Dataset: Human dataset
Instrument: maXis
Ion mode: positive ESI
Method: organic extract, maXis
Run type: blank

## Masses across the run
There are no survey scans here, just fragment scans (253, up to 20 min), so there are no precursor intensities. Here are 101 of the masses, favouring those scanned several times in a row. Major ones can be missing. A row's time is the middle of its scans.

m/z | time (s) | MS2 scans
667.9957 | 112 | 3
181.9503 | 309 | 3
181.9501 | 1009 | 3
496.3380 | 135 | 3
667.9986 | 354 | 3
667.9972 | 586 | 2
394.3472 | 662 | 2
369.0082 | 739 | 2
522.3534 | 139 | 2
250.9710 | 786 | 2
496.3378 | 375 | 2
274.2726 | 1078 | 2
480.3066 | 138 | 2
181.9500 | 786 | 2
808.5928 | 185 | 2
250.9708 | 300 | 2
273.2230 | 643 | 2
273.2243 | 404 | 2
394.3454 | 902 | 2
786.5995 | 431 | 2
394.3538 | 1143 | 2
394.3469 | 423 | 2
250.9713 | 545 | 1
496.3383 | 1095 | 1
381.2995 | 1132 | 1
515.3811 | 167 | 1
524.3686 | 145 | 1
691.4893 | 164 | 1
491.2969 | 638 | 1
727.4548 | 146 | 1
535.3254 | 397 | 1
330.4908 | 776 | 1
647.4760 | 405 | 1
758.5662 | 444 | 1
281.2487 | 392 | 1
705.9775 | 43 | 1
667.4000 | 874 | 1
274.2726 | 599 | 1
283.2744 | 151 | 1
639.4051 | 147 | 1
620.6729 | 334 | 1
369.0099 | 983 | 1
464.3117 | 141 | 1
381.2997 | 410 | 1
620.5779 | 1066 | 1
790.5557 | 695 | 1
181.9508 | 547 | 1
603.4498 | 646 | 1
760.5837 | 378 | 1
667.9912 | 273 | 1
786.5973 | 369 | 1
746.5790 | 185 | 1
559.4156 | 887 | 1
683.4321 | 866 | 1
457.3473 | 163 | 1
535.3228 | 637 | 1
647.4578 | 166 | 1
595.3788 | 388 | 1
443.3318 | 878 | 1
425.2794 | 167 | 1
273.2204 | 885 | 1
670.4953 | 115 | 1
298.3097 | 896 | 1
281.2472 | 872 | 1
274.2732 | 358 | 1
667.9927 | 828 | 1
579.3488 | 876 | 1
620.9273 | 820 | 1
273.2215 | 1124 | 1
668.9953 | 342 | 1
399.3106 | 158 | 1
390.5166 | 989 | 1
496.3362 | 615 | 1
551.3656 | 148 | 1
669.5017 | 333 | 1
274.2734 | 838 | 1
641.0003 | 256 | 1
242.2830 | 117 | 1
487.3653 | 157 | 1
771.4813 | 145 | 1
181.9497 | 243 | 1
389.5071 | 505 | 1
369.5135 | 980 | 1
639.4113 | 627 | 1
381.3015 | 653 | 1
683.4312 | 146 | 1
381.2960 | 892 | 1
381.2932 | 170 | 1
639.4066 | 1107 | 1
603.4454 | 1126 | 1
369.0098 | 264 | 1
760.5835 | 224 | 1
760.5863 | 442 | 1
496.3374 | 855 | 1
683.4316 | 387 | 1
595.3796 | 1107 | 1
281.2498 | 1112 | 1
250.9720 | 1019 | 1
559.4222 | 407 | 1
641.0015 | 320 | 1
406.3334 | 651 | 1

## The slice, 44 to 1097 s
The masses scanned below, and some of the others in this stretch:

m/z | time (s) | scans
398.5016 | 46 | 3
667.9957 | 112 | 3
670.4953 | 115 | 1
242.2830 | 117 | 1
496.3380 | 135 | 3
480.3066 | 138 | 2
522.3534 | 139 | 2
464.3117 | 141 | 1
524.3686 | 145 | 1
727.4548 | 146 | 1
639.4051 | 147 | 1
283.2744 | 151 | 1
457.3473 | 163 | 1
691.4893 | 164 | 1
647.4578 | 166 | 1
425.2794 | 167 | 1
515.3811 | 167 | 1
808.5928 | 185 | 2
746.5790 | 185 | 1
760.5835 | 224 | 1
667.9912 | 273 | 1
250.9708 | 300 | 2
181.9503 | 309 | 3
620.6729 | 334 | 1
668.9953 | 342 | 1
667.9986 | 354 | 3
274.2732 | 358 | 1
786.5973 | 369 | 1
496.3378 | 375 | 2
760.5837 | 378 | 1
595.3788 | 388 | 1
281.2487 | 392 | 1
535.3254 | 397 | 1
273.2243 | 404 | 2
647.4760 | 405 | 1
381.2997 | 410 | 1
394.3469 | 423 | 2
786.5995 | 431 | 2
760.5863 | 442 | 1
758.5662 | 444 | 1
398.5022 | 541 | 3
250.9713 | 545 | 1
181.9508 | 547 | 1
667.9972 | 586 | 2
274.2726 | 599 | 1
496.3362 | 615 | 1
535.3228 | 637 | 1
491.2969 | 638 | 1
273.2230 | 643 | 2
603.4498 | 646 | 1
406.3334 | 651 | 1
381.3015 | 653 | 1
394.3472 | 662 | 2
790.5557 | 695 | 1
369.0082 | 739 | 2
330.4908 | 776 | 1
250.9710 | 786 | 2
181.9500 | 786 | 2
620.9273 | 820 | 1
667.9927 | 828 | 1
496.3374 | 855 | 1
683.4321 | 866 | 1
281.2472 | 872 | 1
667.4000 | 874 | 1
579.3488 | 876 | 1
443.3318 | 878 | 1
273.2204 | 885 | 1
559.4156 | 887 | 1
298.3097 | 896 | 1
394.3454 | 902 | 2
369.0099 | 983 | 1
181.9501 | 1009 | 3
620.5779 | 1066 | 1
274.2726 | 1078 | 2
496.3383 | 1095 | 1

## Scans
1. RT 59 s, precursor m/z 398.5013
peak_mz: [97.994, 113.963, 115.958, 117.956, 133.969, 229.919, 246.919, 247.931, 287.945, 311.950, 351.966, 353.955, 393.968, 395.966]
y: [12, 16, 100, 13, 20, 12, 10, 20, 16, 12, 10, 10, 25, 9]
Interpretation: Likely inorganic or metal-containing ion. A better scan would help confirm this. Estimated probability 0.71.

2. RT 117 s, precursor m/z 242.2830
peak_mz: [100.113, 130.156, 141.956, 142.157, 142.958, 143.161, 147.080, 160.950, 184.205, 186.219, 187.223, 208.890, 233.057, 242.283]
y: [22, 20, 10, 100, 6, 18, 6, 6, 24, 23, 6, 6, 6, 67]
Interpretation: Tentatively Tetrabutylammonium, CCCC[N+](CCCC)(CCCC)CCCC (C16H36N, [M]+). Estimated probability 0.55. Class: Organonitrogen compounds. A better scan would help confirm this.
Peak assignments: 100.113 C6H14N+; 142.157 C9H20N+; 184.205 C12H26N+; 242.283 C16H36N+ precursor
Ranked candidates for C16H36N [M]+: Tetrabutylammonium, CCCC[N+](CCCC)(CCCC)CCCC: 55%; tributyl(2-methylpropyl)azanium, CCCC[N+](CCCC)(CCCC)CC(C)C: 7%; dibutyl-ethyl-hexylazanium, CCCCCC[N+](CC)(CCCC)CCCC: 5%; dibutyl-bis(2-methylpropyl)azanium, CCCC[N+](CCCC)(CC(C)C)CC(C)C: 5%; other: 28%

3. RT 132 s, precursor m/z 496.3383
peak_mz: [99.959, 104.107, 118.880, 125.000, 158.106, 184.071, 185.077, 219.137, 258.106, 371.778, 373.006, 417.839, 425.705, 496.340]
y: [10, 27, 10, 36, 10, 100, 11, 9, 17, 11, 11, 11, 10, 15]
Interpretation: Lipid: LPC 16:0 (C24H50NO7P, [M+H]+). Branching and the place of the chain on the backbone are not determined.
Peak assignments: 104.107 C5H14NO+; 125.000 C2H6O4P+; 184.071 C5H15NO4P+; 219.137 C14H19O2+; 496.340 C24H51NO7P+ precursor

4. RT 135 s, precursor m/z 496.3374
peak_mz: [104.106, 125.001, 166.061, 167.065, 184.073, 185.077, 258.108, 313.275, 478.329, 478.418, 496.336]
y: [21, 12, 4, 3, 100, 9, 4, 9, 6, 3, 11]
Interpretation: lysophosphatidylcholine; LPC 16:0; C24H50NO7P; [M+H]+.
Peak assignments: 104.106 C5H14NO+; 125.001 C2H6O4P+; 184.073 C5H15NO4P+; 258.108 C8H21NO6P+; 478.329 C24H49NO6P+; 496.336 C24H51NO7P+ precursor

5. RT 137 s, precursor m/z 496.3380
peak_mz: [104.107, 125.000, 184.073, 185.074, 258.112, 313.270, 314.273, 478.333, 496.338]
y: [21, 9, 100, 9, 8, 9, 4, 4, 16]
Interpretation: Fragments are those of a lysophosphatidylcholine. Mass fits LPC 16:0, C24H50NO7P, as [M+H]+.
Peak assignments: 104.107 C5H14NO+; 125.000 C2H6O4P+; 184.073 C5H15NO4P+; 496.338 C24H51NO7P+ precursor

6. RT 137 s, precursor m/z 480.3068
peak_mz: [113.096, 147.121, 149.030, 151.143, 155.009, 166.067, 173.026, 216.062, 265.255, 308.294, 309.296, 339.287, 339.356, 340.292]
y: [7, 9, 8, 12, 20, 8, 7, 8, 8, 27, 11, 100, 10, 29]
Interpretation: Fragments are those of a lysophosphatidylethanolamine. Mass fits LPE 18:1, C23H46NO7P, as [M+H]+.
Peak assignments: 113.096 C7H13O+; 155.009 C3H8O5P+; 216.062 C5H15NO6P+; 308.294 C20H38NO+; 339.287 C21H39O3+

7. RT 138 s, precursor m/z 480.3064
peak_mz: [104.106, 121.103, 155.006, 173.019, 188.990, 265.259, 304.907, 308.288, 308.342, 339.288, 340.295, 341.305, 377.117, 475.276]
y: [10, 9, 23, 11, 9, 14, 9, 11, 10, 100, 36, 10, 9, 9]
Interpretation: LPE 18:1, C23H46NO7P, [M+H]+; lysophosphatidylethanolamine by its class-specific fragments.
Peak assignments: 339.288 C21H39O3+; 341.305 C21H41O3+

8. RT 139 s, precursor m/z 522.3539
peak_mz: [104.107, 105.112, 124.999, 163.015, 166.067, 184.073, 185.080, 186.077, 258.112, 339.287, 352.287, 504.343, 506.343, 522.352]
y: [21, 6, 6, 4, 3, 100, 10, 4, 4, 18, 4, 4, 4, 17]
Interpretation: LPC 18:1, C26H52NO7P, [M+H]+; lysophosphatidylcholine by its class-specific fragments. The chain is known only by its carbons and double bonds.
Peak assignments: 104.107 C5H14NO+; 124.999 C2H6O4P+; 163.015 C5H8O4P+; 184.073 C5H15NO4P+; 185.080 C9H13O4+; 339.287 C21H39O3+; 504.343 C26H51NO6P+; 522.352 C26H53NO7P+ precursor

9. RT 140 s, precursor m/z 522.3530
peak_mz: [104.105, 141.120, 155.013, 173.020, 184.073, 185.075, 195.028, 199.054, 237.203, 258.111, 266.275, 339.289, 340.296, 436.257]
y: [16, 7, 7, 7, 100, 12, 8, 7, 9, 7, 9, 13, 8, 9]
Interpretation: The ion is C26H53NO7P+. Estimated probability 0.99. Class: Glycerophospholipids.
Peak assignments: 173.020 C3H10O6P+; 184.073 C5H15NO4P+; 339.289 C21H39O3+

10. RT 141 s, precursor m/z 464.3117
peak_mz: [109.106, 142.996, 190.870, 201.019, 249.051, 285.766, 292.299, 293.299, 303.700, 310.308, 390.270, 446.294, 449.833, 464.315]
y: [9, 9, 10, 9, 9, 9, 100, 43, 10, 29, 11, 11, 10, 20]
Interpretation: The ion is C23H47NO6P+. Estimated probability 0.96.
Peak assignments: 249.051 C9H14O6P+; 292.299 C20H38N+; 310.308 C20H40NO+; 464.315 C23H47NO6P+ precursor

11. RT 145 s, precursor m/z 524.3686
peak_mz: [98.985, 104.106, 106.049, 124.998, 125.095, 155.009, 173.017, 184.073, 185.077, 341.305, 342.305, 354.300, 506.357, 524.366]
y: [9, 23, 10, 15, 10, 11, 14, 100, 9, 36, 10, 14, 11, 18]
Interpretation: Lipid: LPC 18:0 (C26H54NO7P, [M+H]+).
Peak assignments: 98.985 H4O4P+; 104.106 C5H14NO+; 106.049 C3H8NO3+; 125.095 C8H13O+; 155.009 C3H8O5P+; 184.073 C5H15NO4P+; 341.305 C21H41O3+; 354.300 C21H40NO3+; 506.357 C26H53NO6P+; 524.366 C26H55NO7P+ precursor

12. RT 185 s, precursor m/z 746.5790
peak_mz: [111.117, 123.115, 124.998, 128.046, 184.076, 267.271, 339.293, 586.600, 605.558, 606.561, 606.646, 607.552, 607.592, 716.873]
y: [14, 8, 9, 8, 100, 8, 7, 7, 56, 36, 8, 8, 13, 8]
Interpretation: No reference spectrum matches. No confident formula. Mass differences fit C2H8NO4P to 605.558. Fragments with one fitting formula: 111.117 C8H15+.

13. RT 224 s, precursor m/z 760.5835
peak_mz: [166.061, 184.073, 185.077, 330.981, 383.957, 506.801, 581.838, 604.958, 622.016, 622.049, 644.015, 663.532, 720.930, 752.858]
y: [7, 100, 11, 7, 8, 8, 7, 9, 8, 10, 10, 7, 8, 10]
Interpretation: Level 3: PC 34:1 | C42H82NO8P | [M+H]+.
Peak assignments: 166.061 C5H13NO3P+; 184.073 C5H15NO4P+; 663.532 C37H76O7P+

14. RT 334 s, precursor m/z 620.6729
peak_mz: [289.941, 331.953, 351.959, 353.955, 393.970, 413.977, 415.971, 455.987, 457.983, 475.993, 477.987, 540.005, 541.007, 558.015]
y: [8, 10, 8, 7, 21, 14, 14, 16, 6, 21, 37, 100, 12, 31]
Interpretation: Likely inorganic or metal-containing ion. Estimated probability 0.80.

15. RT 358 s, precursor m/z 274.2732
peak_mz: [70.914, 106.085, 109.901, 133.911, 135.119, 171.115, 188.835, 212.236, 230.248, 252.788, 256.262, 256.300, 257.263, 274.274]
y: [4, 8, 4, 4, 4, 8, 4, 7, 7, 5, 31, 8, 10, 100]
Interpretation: Tentative composition C16H36NO2+.

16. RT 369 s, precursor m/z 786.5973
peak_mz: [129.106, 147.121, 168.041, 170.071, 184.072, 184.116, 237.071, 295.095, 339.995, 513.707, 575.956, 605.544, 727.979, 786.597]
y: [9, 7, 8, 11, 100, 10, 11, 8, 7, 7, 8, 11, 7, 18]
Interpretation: Lipid: PC 36:2 (C44H84NO8P, [M+H]+).
Peak assignments: 168.041 C4H11NO4P+; 184.072 C5H15NO4P+; 786.597 C44H85NO8P+ precursor

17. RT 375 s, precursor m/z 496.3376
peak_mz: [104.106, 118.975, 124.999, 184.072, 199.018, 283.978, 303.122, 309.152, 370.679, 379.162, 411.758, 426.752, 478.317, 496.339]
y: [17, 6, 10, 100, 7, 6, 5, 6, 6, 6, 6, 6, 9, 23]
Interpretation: Lipid: LPC 16:0 (C24H50NO7P, [M+H]+).
Peak assignments: 104.106 C5H14NO+; 124.999 C2H6O4P+; 184.072 C5H15NO4P+; 496.339 C24H51NO7P+ precursor

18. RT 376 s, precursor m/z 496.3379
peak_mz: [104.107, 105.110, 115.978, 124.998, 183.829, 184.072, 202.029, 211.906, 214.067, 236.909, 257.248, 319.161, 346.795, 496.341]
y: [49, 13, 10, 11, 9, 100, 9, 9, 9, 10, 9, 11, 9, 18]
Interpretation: [M+H]+ of LPC 16:0, C24H50NO7P (rule-based lipid annotation).
Peak assignments: 104.107 C5H14NO+; 184.072 C5H15NO4P+; 257.248 C16H33O2+; 496.341 C24H51NO7P+ precursor

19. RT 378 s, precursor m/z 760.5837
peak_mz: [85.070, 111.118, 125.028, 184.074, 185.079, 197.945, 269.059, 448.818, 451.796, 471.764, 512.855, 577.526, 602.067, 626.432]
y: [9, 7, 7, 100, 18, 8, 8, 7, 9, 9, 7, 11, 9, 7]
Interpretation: Fragments are those of a phosphatidylcholine. Mass fits PC 34:1, C42H82NO8P, as [M+H]+.
Peak assignments: 111.118 C8H15+; 577.526 C34H74O4P+

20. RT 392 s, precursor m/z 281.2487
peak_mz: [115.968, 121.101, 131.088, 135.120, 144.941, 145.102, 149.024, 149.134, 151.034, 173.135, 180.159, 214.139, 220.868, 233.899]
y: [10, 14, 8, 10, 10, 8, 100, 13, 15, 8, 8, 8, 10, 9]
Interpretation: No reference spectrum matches. No confident formula. Fragments with one fitting formula: 121.101 C9H13+.

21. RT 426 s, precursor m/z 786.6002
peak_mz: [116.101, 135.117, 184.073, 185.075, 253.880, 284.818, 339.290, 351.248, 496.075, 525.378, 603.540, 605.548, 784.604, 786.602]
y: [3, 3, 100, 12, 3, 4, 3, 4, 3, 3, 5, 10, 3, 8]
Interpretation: Lipid: PC 36:2 (C44H84NO8P, [M+H]+).
Peak assignments: 184.073 C5H15NO4P+; 605.548 C39H73O4+; 786.602 C44H85NO8P+ precursor

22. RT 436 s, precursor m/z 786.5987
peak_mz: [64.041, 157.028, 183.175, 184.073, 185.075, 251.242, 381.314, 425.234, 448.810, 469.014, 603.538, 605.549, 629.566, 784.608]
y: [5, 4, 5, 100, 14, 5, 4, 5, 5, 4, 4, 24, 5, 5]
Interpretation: Level 3: PC 36:2 | C44H84NO8P | [M+H]+.
Peak assignments: 183.175 C12H23O+; 184.073 C5H15NO4P+; 605.549 C39H73O4+

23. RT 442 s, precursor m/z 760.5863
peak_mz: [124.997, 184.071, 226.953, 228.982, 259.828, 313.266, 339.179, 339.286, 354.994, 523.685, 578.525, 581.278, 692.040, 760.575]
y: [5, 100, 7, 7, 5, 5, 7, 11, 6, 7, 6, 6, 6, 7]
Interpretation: Level 3: PC 34:1 | C42H82NO8P | [M+H]+.
Peak assignments: 184.071 C5H15NO4P+; 339.286 C21H39O3+

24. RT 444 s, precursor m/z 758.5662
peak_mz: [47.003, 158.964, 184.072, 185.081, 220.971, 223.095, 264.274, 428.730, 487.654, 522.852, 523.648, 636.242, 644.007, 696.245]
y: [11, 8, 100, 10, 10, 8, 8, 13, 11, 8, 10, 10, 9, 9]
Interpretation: phosphatidylcholine; PC 34:2; C42H80NO8P; [M+H]+.
Peak assignments: 184.072 C5H15NO4P+; 185.081 C9H13O4+; 223.095 C12H15O4+

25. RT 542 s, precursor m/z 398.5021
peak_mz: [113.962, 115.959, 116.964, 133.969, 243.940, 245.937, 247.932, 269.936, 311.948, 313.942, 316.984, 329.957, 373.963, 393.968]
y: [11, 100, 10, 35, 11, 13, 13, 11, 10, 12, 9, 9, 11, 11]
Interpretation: Likely inorganic or metal-containing ion. Estimated probability 0.80.

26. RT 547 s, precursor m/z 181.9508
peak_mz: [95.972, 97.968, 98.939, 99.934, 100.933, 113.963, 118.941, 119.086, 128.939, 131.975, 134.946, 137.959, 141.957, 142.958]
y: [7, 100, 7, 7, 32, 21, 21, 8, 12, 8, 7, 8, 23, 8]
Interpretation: Likely inorganic or metal-containing ion. Estimated probability 0.80.

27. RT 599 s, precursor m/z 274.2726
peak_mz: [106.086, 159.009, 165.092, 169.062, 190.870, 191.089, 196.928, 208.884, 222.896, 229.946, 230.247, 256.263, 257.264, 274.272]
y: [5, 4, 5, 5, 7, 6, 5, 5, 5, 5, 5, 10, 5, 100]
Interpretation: Tentative composition C16H36NO2+.

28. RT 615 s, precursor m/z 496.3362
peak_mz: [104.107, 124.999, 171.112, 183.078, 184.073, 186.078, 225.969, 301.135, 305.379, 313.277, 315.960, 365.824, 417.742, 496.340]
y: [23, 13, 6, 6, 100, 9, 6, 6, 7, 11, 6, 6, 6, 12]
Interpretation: Lipid: LPC 16:0 (C24H50NO7P, [M+H]+).
Peak assignments: 104.107 C5H14NO+; 124.999 C2H6O4P+; 183.078 C6H16O4P+; 184.073 C5H15NO4P+; 496.340 C24H51NO7P+ precursor

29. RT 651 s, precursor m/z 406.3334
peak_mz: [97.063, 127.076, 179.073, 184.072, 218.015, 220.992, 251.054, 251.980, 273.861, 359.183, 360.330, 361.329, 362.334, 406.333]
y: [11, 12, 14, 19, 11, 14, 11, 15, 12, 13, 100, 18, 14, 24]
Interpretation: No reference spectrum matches. Tentative formulas, best first: C22H48NO3S+, score 0.09. Mass differences fit CH2O2 to 360.330. Fragments with one fitting formula: 127.076 C7H11O2+.

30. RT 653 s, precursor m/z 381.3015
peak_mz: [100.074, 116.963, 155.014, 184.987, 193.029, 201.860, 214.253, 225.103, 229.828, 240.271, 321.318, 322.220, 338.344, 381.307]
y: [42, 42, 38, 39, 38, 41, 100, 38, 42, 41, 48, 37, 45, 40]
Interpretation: Tentative composition C23H41O4+. A better scan would help confirm this. Much of the strong signal is not assigned to this ion.

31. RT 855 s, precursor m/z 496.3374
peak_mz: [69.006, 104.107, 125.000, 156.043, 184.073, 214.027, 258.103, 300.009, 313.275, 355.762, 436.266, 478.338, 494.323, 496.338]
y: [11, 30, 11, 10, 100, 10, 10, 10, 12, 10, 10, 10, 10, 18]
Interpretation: Level 3: LPC 16:0 | C24H50NO7P | [M+H]+.
Peak assignments: 104.107 C5H14NO+; 125.000 C2H6O4P+; 156.043 C10H6NO+; 184.073 C5H15NO4P+; 496.338 C24H51NO7P+ precursor

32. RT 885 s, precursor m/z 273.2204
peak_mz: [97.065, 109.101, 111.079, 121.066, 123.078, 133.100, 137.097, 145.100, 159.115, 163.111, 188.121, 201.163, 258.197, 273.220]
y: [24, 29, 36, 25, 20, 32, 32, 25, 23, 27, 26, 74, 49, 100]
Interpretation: The ion is C19H29O+. Estimated probability 0.91.
Peak assignments: 97.065 C6H9O+; 109.101 C8H13+; 111.079 C7H11O+; 121.066 C8H9O+; 133.100 C10H13+; 145.100 C11H13+; 163.111 C11H15O+; 201.163 C15H21+; 273.220 C19H29O+ precursor

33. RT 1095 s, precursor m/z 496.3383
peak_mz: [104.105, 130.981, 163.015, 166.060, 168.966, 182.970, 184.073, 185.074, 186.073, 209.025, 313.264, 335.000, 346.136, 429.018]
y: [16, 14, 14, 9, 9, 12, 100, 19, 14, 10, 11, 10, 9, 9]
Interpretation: Level 3: LPC 16:0 | C24H50NO7P | [M+H]+.
Peak assignments: 104.105 C5H14NO+; 163.015 C5H8O4P+; 184.073 C5H15NO4P+

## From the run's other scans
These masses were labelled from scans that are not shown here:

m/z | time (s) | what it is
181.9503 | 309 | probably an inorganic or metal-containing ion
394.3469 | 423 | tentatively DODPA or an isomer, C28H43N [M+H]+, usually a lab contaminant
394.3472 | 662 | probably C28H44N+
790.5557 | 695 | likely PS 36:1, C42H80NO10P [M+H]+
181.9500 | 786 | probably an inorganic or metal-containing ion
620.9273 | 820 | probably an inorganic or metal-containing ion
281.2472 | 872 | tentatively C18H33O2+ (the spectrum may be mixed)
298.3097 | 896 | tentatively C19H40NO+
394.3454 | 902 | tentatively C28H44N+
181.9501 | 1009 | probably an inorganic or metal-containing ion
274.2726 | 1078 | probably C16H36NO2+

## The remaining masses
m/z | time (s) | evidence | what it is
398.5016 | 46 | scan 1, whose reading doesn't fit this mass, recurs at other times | unknown (perhaps background, or a peak's tail)
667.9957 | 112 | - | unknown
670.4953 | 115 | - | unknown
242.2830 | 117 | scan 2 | tentatively Tetrabutylammonium, C16H36N [M]+, usually a lab contaminant
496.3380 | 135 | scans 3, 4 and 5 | LPC 16:0, C24H50NO7P [M+H]+
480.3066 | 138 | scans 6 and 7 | LPE 18:1, C23H46NO7P [M+H]+
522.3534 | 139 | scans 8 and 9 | LPC 18:1, C26H52NO7P [M+H]+
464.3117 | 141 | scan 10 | C23H47NO6P+
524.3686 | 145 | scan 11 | LPC 18:0, C26H54NO7P [M+H]+
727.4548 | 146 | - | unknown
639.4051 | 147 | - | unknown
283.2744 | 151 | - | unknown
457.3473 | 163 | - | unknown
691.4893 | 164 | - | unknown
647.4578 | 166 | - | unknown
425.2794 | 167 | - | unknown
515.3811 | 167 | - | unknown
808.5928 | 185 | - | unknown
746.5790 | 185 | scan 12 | unknown
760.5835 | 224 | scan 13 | PC 34:1, C42H82NO8P [M+H]+
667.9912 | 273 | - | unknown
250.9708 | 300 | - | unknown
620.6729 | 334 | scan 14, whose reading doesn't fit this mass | unknown
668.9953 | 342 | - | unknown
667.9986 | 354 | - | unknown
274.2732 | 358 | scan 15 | tentatively C16H36NO2+
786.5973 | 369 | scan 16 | PC 36:2, C44H84NO8P [M+H]+
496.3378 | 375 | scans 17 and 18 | LPC 16:0, C24H50NO7P [M+H]+
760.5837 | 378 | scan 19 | PC 34:1, C42H82NO8P [M+H]+
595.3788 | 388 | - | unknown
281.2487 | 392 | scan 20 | unknown
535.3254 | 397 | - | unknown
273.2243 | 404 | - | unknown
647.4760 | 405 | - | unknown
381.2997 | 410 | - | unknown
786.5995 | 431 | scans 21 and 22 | PC 36:2, C44H84NO8P [M+H]+
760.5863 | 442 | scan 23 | PC 34:1, C42H82NO8P [M+H]+
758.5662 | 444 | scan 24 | PC 34:2, C42H80NO8P [M+H]+
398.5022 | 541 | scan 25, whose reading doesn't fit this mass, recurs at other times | unknown (perhaps background, or a peak's tail)
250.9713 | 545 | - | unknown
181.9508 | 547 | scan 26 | probably an inorganic or metal-containing ion
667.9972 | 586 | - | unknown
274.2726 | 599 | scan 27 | tentatively C16H36NO2+
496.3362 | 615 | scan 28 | LPC 16:0, C24H50NO7P [M+H]+
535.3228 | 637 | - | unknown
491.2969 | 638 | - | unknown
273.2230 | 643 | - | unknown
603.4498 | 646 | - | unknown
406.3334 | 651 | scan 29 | unknown
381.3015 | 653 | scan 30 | tentatively C23H41O4+ (the spectrum may be mixed)
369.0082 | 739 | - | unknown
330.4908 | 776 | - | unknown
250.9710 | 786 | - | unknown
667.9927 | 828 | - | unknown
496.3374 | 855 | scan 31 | LPC 16:0, C24H50NO7P [M+H]+
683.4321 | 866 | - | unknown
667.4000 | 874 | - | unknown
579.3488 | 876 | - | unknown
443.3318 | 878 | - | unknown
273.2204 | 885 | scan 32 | C19H29O+
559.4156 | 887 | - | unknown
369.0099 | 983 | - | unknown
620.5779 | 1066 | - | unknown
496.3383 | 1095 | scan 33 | LPC 16:0, C24H50NO7P [M+H]+